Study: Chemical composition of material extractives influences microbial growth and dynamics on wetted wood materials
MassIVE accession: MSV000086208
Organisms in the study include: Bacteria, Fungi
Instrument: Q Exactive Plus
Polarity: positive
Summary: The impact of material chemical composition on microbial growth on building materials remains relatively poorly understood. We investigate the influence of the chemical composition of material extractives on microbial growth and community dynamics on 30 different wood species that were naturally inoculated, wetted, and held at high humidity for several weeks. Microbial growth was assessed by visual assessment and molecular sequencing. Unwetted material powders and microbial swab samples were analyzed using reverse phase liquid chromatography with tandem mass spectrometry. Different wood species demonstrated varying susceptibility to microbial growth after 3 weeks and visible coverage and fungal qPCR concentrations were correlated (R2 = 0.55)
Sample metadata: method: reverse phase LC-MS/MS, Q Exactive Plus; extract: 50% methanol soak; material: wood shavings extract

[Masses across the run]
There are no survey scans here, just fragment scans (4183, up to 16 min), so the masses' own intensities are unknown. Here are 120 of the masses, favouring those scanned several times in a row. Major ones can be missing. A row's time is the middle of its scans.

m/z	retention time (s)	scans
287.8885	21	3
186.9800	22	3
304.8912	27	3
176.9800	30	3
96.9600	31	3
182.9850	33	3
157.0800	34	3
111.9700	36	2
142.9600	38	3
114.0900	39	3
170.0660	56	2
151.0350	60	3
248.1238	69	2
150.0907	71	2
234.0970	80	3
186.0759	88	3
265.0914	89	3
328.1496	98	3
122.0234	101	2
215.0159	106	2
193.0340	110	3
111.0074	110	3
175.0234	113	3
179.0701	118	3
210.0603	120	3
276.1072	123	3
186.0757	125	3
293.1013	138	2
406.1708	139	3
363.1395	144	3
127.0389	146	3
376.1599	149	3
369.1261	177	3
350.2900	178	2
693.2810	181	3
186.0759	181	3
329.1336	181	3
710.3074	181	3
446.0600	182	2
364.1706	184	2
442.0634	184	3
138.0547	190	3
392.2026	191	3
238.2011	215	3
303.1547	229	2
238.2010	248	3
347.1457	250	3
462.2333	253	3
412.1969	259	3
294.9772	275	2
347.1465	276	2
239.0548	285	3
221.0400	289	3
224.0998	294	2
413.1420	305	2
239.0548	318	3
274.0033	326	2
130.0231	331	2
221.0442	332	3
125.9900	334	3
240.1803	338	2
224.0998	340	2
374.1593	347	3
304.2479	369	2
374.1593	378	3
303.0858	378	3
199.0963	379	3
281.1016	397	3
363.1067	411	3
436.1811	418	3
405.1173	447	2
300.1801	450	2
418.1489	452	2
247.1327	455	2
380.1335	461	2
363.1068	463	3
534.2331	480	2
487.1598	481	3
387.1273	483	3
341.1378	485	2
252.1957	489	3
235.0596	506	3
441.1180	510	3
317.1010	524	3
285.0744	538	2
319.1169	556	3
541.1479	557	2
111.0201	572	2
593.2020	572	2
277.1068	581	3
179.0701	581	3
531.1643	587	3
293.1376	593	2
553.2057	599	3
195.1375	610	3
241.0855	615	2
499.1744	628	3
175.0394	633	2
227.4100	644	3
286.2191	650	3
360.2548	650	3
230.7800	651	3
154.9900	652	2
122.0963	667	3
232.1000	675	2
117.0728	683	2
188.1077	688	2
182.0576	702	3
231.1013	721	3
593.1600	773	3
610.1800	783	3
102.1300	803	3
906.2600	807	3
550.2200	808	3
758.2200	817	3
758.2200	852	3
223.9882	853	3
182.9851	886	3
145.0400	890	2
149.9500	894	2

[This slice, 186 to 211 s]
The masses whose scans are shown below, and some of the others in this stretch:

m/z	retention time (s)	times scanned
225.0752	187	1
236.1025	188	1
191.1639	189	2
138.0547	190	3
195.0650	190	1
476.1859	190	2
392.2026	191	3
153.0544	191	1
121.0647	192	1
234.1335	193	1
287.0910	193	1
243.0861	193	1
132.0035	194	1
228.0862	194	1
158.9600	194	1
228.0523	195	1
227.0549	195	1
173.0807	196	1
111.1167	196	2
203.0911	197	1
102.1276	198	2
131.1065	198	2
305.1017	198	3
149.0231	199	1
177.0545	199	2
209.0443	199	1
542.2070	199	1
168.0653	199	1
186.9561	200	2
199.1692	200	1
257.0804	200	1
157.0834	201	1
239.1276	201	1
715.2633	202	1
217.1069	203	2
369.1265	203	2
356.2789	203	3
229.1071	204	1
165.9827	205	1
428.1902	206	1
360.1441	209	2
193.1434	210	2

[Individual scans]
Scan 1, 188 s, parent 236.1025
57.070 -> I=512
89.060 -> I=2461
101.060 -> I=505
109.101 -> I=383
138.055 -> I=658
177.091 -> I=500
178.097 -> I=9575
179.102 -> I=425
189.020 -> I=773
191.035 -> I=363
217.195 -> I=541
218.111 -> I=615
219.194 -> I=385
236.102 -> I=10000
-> Tentative composition C11H14N3O3+. Possibly formed in the source.
Annotated peaks: 57.070 C4H9+ (C7H5N3O3 lost) | 101.060 C5H9O2+ (C6H5N3O lost) | 109.101 C8H13+ (C3HN3O3 lost) | 138.055 C7H8NO2+ (C4H6N2O lost) | 178.097 C9H12N3O+ (C2H2O2 lost) | 236.102 C11H14N3O3+ precursor

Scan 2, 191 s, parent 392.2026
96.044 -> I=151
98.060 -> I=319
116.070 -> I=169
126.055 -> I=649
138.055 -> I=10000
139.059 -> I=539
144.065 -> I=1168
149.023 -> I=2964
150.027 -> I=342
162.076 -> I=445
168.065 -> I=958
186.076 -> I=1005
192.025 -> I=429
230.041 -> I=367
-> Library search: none. Formula candidates: C18H35NO4PS+ 0.08. Small ions: 144.065 C6H10NO3+.

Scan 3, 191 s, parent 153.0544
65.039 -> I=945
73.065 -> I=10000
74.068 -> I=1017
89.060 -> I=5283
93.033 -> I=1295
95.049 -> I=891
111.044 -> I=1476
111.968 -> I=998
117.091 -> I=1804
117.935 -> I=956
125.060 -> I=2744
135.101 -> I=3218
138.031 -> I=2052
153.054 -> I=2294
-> Composition C8H9O3+; not identified further.

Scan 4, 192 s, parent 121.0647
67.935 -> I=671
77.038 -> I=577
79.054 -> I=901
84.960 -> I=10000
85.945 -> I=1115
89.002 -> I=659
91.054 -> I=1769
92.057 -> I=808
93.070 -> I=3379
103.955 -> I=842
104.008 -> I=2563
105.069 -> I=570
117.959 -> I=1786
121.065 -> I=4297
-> Composition C8H9O+; not identified further. This scan alone may not settle the call. Much of the strong signal is not assigned to this ion.

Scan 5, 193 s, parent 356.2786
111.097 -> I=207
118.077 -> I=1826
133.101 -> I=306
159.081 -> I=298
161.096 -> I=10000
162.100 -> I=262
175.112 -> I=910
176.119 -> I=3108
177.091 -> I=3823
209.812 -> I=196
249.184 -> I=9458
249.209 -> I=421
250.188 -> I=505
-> [M+NH4]+ of C20H34O4; best candidate, uncertain: 1,4-bis(2-tert-butylperoxypropan-2-yl)benzene, CC(C)(C)OOC(C)(C)c1ccc(C(C)(C)OOC(C)(C)C)cc1.
Chance of each structure for C20H34O4 [M+NH4]+: 1,4-bis(2-tert-butylperoxypropan-2-yl)benzene, CC(C)(C)OOC(C)(C)c1ccc(C(C)(C)OOC(C)(C)C)cc1 0.57 | not listed 0.43
Annotated peaks: 161.096 C11H13O+ | 175.112 C12H15O+ | 177.091 C11H13O2+

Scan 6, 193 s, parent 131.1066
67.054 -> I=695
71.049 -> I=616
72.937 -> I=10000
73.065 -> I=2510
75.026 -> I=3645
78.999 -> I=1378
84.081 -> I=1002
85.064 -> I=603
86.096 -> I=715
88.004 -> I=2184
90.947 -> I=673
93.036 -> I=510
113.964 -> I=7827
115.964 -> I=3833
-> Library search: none. No confident formula. Small ions: 86.096 C5H12N+, 84.081 C5H10N+.

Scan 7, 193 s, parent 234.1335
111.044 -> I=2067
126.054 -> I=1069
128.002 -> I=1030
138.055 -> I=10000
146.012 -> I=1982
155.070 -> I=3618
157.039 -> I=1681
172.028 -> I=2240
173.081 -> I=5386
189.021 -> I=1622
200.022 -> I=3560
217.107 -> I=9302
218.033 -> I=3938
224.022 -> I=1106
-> Composition C10H20NO5+; not identified further.
Chance of each structure for C10H16O5 [M+NH4]+: Lactone G (AA-DEG), O=C1CCCCC(=O)OCCOCCO1 0.10 | not listed 0.90
Annotated peaks: 111.044 C6H7O2+ | 126.054 C6H8NO2+ | 138.055 C7H8NO2+ | 155.070 C8H11O3+ | 173.081 C8H13O4+ (C2H7NO lost) | 217.107 C10H17O5+ (NH3 lost)

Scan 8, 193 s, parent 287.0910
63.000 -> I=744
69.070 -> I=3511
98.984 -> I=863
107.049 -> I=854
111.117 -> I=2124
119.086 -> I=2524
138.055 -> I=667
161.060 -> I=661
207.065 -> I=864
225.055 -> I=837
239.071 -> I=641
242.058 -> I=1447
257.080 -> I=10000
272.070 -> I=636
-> Tentative composition C16H15O5+.
Annotated peaks: 69.070 C5H9+ | 107.049 C7H7O+ (C9H8O4 lost) | 119.086 C9H11+ (C7H4O5 lost) | 161.060 C10H9O2+ (C6H6O3 lost) | 207.065 C11H11O4+ (C5H4O lost) | 225.055 C14H9O3+ (C2H6O2 lost) | 239.071 C15H11O3+ (CH4O2 lost) | 257.080 C15H13O4+ (CH2O lost)

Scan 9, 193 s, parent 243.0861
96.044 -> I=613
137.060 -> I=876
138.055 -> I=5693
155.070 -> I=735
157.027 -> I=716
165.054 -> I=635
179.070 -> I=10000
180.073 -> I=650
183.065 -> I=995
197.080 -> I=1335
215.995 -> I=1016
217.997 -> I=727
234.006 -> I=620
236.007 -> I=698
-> C11H15O6+; most likely C11H14O6 as [M+H]+. No structure assigned. This scan alone may not settle the call.
Annotated peaks: 137.060 C8H9O2+ (C3H6O4 lost) | 155.070 C8H11O3+ (C3H4O3 lost) | 165.054 C9H9O3+ (C2H6O3 lost) | 179.070 C10H11O3+ (CH2O2 + H2O lost) | 183.065 C9H11O4+ (C2H4O2 lost) | 197.080 C10H13O4+ (CH2O2 lost)

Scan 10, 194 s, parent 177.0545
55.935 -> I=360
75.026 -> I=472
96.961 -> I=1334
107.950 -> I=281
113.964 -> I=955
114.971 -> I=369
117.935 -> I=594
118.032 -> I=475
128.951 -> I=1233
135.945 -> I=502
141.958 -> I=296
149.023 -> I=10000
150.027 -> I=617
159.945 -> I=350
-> [M+H-H2O]+ of C10H10O4; best candidate, uncertain: Monoethyl phthalate, CCOC(=O)c1ccccc1C(=O)O.
Chance of each structure for C10H10O4 [M+H-H2O]+: Monoethyl phthalate, CCOC(=O)c1ccccc1C(=O)O 0.52 | not listed 0.48
Annotated peaks: 149.023 C8H5O3+ (C2H4 lost)

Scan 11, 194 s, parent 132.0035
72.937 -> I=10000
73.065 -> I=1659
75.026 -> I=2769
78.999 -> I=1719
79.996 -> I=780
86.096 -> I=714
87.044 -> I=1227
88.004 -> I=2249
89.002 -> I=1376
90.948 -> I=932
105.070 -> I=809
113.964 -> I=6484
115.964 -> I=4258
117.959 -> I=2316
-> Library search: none. No confident formula.

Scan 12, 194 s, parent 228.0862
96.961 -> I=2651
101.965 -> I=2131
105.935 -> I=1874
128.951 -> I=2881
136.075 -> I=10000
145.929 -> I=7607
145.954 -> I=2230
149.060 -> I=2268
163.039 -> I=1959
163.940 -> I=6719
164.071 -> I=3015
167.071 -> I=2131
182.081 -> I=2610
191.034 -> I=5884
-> Tentative composition C10H14NO5+. Much of the strong signal is not assigned to this ion.

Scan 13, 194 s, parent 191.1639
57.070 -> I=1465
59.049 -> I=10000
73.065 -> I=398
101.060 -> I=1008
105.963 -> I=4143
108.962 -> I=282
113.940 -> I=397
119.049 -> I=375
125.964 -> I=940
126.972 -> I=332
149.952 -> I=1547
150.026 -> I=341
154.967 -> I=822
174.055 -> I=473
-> C10H23O3+; most likely C10H22O3 as [M+H]+. No structure assigned.
Chance of each structure for C10H22O3 [M+H]+: 1-(1-butoxypropan-2-yloxy)propan-2-ol, CCCCOCC(C)OCC(C)O 0.18 | 2-(2-butoxypropoxy)propan-1-ol, CCCCOC(C)COC(C)CO 0.05 | not listed 0.77
Annotated peaks: 57.070 C4H9+ (C6H14O3 lost) | 59.049 C3H7O+ (C7H16O2 lost) | 101.060 C5H9O2+

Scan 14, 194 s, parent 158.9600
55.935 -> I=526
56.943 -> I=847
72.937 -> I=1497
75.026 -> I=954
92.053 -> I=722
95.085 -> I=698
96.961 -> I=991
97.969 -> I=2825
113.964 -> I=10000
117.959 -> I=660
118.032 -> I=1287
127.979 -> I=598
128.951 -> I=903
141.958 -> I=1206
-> Reads as inorganic or metal-containing ion.

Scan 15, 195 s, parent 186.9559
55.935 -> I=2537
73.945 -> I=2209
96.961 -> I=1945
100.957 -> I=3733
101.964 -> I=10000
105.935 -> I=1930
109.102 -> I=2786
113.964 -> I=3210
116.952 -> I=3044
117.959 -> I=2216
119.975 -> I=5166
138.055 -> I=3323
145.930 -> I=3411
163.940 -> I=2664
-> Reads as inorganic or metal-containing ion.

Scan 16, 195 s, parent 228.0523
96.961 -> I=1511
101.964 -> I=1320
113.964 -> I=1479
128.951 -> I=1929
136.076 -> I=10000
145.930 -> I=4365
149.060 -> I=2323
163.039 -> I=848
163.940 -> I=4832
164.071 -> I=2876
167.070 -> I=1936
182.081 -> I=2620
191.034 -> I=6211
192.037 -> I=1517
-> Tentative composition C9H10NO6+. This scan alone may not settle the call. Much of the strong signal is not assigned to this ion.

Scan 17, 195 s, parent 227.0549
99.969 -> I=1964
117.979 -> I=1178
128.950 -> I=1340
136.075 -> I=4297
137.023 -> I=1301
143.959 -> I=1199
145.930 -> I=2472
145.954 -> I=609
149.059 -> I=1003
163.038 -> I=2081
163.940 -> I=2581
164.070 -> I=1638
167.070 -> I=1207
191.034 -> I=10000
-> C10H11O6+; most likely C10H10O6 as [M+H]+. No structure assigned. Much of the strong signal is not assigned to this ion.

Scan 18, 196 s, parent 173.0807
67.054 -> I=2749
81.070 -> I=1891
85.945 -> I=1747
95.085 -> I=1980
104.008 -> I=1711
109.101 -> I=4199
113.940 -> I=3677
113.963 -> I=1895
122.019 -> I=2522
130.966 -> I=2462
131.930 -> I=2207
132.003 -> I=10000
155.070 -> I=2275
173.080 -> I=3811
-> Tentative composition C8H13O4+. This scan alone may not settle the call. Much of the strong signal is not assigned to this ion.

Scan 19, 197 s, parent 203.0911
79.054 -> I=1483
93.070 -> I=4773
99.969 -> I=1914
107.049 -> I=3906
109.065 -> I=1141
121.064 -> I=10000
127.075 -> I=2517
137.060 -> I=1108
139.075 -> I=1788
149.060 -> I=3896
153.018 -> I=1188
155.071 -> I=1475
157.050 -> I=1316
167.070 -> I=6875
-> Tentative composition C9H15O5+.
Annotated peaks: 79.054 C6H7+ (C3H8O5 lost) | 93.070 C7H9+ (C2H6O5 lost) | 107.049 C7H7O+ | 109.065 C7H9O+ (C2H6O4 lost) | 121.064 C8H9O+ | 127.075 C7H11O2+ (C2H4O3 lost) | 137.060 C8H9O2+ | 139.075 C8H11O2+ (CH2O2 + H2O lost) | 149.060 C9H9O2+ (3 H2O lost) | 155.071 C8H11O3+ (CH4O2 lost) | 157.050 C7H9O4+ (C2H6O lost) | 167.070 C9H11O3+ (2 H2O lost)

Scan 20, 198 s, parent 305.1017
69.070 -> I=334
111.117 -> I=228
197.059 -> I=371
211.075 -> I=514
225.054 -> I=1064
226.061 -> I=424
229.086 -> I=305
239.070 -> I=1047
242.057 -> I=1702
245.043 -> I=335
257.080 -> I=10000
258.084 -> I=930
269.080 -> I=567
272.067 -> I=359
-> C16H17O6+; most likely C16H16O6 as [M+H]+. No structure assigned.
Annotated peaks: 211.075 C14H11O2+ (C2H6O4 lost) | 225.054 C14H9O3+ | 239.070 C15H11O3+ | 257.080 C15H13O4+ (CH4O2 lost) | 269.080 C16H13O4+ (2 H2O lost)

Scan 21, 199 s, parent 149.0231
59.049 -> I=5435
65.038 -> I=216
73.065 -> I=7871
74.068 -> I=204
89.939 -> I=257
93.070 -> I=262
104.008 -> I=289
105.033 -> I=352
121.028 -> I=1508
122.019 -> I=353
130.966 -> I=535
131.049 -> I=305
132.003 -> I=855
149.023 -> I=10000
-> Tentative composition C8H5O3+. This scan alone may not settle the call. Much of the strong signal is not assigned to this ion.

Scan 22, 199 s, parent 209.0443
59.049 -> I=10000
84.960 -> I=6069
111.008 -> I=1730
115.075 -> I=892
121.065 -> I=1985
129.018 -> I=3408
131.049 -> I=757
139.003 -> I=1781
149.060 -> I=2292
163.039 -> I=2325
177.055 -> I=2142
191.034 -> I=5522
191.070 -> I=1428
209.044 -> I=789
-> Appears at about the same time as scan 17, and together they fit one molecule, C10H10O6, as [M+H]+ there and [M+H-H2O]+ here. That would make the ion C10H9O5+.

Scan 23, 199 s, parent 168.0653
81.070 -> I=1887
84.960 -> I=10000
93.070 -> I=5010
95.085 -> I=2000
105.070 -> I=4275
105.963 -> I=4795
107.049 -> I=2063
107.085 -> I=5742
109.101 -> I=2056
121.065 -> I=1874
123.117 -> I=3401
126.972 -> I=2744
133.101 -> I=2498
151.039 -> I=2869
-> Tentative composition C8H10NO3+. Much of the strong signal is not assigned to this ion.

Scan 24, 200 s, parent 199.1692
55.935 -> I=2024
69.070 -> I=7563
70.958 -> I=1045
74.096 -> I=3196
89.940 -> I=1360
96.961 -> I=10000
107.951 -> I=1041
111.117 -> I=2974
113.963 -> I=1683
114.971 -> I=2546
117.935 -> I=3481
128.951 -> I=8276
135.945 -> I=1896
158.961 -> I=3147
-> C12H23O2+; most likely C12H22O2 as [M+H]+. No structure assigned. Much of the strong signal is not assigned to this ion.

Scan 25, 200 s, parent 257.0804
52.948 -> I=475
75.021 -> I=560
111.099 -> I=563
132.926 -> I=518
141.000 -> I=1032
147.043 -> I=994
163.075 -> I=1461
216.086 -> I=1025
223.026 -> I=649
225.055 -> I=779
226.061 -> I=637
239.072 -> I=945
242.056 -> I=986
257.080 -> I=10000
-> Tentative composition C15H13O4+.

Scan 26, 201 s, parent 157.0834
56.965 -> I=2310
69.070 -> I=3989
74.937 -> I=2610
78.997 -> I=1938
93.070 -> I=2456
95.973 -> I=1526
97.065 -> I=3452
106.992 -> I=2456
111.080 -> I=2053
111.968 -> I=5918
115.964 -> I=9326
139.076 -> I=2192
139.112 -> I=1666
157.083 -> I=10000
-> Tentative composition C6H14NaO3+. This ion alone may not settle the call. Much of the strong signal is not assigned to this ion.

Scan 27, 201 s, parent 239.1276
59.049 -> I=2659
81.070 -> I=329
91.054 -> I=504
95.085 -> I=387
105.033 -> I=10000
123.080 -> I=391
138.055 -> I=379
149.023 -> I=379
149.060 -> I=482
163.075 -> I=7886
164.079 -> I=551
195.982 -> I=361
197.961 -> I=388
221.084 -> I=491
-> C13H19O4+; most likely C13H18O4 as [M+H]+. No structure assigned.
Chance of each structure for C13H18O4 [M+H]+: 2-[2-(2-methoxyethoxy)ethoxy]-1-phenylethanone, COCCOCCOCC(=O)c1ccccc1 0.14 | 1-(2-hydroxypropoxy)propan-2-yl benzoate, CC(O)COCC(C)OC(=O)c1ccccc1 0.09 | not listed 0.77
Annotated peaks: 59.049 C3H7O+ (C10H12O3 lost) | 91.054 C7H7+ (C6H12O4 lost) | 105.033 C7H5O+ (C6H14O3 lost) | 149.060 C9H9O2+ (C4H10O2 lost) | 163.075 C10H11O2+ (C3H8O2 lost)

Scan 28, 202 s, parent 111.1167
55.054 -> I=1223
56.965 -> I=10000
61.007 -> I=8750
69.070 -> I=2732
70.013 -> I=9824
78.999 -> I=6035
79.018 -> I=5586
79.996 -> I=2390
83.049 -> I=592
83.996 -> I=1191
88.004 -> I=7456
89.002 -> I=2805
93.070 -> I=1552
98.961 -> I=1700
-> Tentative composition C8H15+. Possibly formed in the source. Much of the strong signal is not assigned to this ion.

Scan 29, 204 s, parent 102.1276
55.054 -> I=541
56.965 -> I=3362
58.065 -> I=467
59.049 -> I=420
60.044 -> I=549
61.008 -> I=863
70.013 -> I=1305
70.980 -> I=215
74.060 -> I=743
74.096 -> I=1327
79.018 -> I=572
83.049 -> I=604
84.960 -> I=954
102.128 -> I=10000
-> Composition C6H16N+; not identified further.

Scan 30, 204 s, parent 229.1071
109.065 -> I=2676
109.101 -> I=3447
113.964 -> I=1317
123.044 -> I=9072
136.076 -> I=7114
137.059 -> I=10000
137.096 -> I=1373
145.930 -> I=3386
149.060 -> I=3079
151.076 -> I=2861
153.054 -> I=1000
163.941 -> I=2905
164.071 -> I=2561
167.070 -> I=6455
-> Tentative composition C11H17O5+.
Chance of each structure for C11H16O5 [M+H]+: [3,5-bis(methoxymethoxy)phenyl]methanol, COCOc1cc(CO)cc(OCOC)c1 0.07 | chlamydospordiol, COc1cc(=O)oc(C(C)C(C)O)c1CO 0.05 | not listed 0.88
Annotated peaks: 109.065 C7H9O+ (C4H8O4 lost) | 109.101 C8H13+ (C3H4O5 lost) | 123.044 C7H7O2+ (C4H10O3 lost) | 137.059 C8H9O2+ (C3H8O3 lost) | 137.096 C9H13O+ (C2H4O4 lost) | 149.060 C9H9O2+ | 151.076 C9H11O2+ (C2H6O3 lost) | 153.054 C8H9O3+ (C3H8O2 lost) | 167.070 C9H11O3+ (C2H6O2 lost)

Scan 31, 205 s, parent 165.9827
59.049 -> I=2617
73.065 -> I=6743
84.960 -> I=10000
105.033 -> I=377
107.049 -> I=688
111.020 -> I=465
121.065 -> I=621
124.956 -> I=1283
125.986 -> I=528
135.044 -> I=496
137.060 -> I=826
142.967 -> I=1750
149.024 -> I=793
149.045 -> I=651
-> Reads as inorganic or metal-containing ion. This scan alone may not settle the call.

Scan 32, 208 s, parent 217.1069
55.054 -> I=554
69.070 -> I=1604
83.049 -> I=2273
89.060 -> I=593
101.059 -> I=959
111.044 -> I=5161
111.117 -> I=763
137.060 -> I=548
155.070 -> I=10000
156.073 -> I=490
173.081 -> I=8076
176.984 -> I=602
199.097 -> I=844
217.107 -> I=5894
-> Composition C10H17O5+; not identified further.
Annotated peaks: 55.054 C4H7+ (C6H10O5 lost) | 69.070 C5H9+ (C5H8O5 lost) | 83.049 C5H7O+ (C5H10O4 lost) | 89.060 C4H9O2+ (C6H8O3 lost) | 101.059 C5H9O2+ (C5H8O3 lost) | 111.044 C6H7O2+ (C4H10O3 lost) | 111.117 C8H15+ (C2H2O5 lost) | 137.060 C8H9O2+ | 155.070 C8H11O3+ (C2H6O2 lost) | 173.081 C8H13O4+ (C2H4O lost) | 199.097 C10H15O4+ (H2O lost) | 217.107 C10H17O5+ precursor

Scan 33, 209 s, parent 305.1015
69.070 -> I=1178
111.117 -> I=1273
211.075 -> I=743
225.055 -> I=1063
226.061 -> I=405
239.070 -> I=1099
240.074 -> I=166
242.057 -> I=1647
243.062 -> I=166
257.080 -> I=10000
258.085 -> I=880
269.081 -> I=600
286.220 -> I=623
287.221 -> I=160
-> C16H17O6+; most likely C16H16O6 as [M+H]+. No structure assigned.
Annotated peaks: 69.070 C5H9+ | 211.075 C14H11O2+ (C2H6O4 lost) | 225.055 C14H9O3+ | 239.070 C15H11O3+ | 257.080 C15H13O4+ (CH4O2 lost) | 269.081 C16H13O4+ (2 H2O lost)

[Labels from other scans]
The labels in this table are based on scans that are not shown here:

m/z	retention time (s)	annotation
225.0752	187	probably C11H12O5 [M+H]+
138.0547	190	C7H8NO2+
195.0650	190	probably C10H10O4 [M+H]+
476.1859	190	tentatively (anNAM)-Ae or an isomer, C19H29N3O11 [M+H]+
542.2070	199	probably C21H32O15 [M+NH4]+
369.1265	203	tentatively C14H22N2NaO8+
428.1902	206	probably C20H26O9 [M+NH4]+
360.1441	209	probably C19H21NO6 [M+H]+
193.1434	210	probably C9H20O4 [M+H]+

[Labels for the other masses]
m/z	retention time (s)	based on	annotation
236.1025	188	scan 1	tentatively C11H14N3O3+
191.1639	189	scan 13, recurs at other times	probably C10H22O3 [M+H]+ (perhaps background, or a peak's tail)
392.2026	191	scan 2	no label
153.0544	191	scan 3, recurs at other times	probably C8H9O3+ (perhaps background, or a peak's tail)
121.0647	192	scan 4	probably C8H9O+ (the spectrum may be mixed)
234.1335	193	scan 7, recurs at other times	C10H20NO5+ (perhaps background, or a peak's tail)
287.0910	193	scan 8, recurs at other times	tentatively C16H15O5+ (perhaps background, or a peak's tail)
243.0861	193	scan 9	probably C11H14O6 [M+H]+
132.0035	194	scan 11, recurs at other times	no label (perhaps background, or a peak's tail)
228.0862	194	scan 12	tentatively C10H14NO5+ (the spectrum may be mixed)
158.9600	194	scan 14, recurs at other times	probably an inorganic or metal-containing ion (perhaps background, or a peak's tail)
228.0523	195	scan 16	tentatively C9H10NO6+ (the spectrum may be mixed)
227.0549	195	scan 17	probably C10H10O6 [M+H]+ (the spectrum may be mixed)
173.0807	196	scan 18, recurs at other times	tentatively C8H13O4+ (the spectrum may be mixed) (perhaps background, or a peak's tail)
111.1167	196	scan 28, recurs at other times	tentatively C8H15+ (the spectrum may be mixed) (perhaps background, or a peak's tail)
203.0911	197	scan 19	tentatively C9H15O5+
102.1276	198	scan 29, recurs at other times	probably C6H16N+ (perhaps background, or a peak's tail)
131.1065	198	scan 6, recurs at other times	no label (perhaps background, or a peak's tail)
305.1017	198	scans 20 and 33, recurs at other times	probably C16H16O6 [M+H]+ (perhaps background, or a peak's tail)
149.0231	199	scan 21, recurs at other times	tentatively C8H5O3+ (the spectrum may be mixed) (perhaps background, or a peak's tail)
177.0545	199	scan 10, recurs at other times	tentatively Monoethyl phthalate, C10H10O4 [M+H-H2O]+, usually a lab contaminant (perhaps background, or a peak's tail)
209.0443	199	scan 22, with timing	probably [M+H-H2O]+ of the molecule that gives 227.0549 (C10H10O6)
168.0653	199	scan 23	tentatively C8H10NO3+ (the spectrum may be mixed)
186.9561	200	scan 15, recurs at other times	probably an inorganic or metal-containing ion (perhaps background, or a peak's tail)
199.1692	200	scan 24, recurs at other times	probably C12H22O2 [M+H]+ (the spectrum may be mixed) (perhaps background, or a peak's tail)
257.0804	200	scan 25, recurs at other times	tentatively C15H13O4+ (perhaps background, or a peak's tail)
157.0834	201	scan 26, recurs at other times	tentatively C6H14NaO3+ (the spectrum may be mixed) (perhaps background, or a peak's tail)
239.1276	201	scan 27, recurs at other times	probably C13H18O4 [M+H]+ (perhaps background, or a peak's tail)
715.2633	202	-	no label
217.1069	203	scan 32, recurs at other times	C10H17O5+ (perhaps background, or a peak's tail)
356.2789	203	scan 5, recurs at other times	tentatively 1,4-bis(2-tert-butylperoxypropan-2-yl)benzene, C20H34O4 [M+NH4]+, usually a lab contaminant (perhaps background, or a peak's tail)
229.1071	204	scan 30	tentatively C11H17O5+
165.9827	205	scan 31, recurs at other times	probably an inorganic or metal-containing ion (perhaps background, or a peak's tail)

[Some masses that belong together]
- At 195 s, 2 masses probably come from one molecule, C10H10O6: 227.0549 [M+H]+ and 209.0443 [M+H-H2O]+.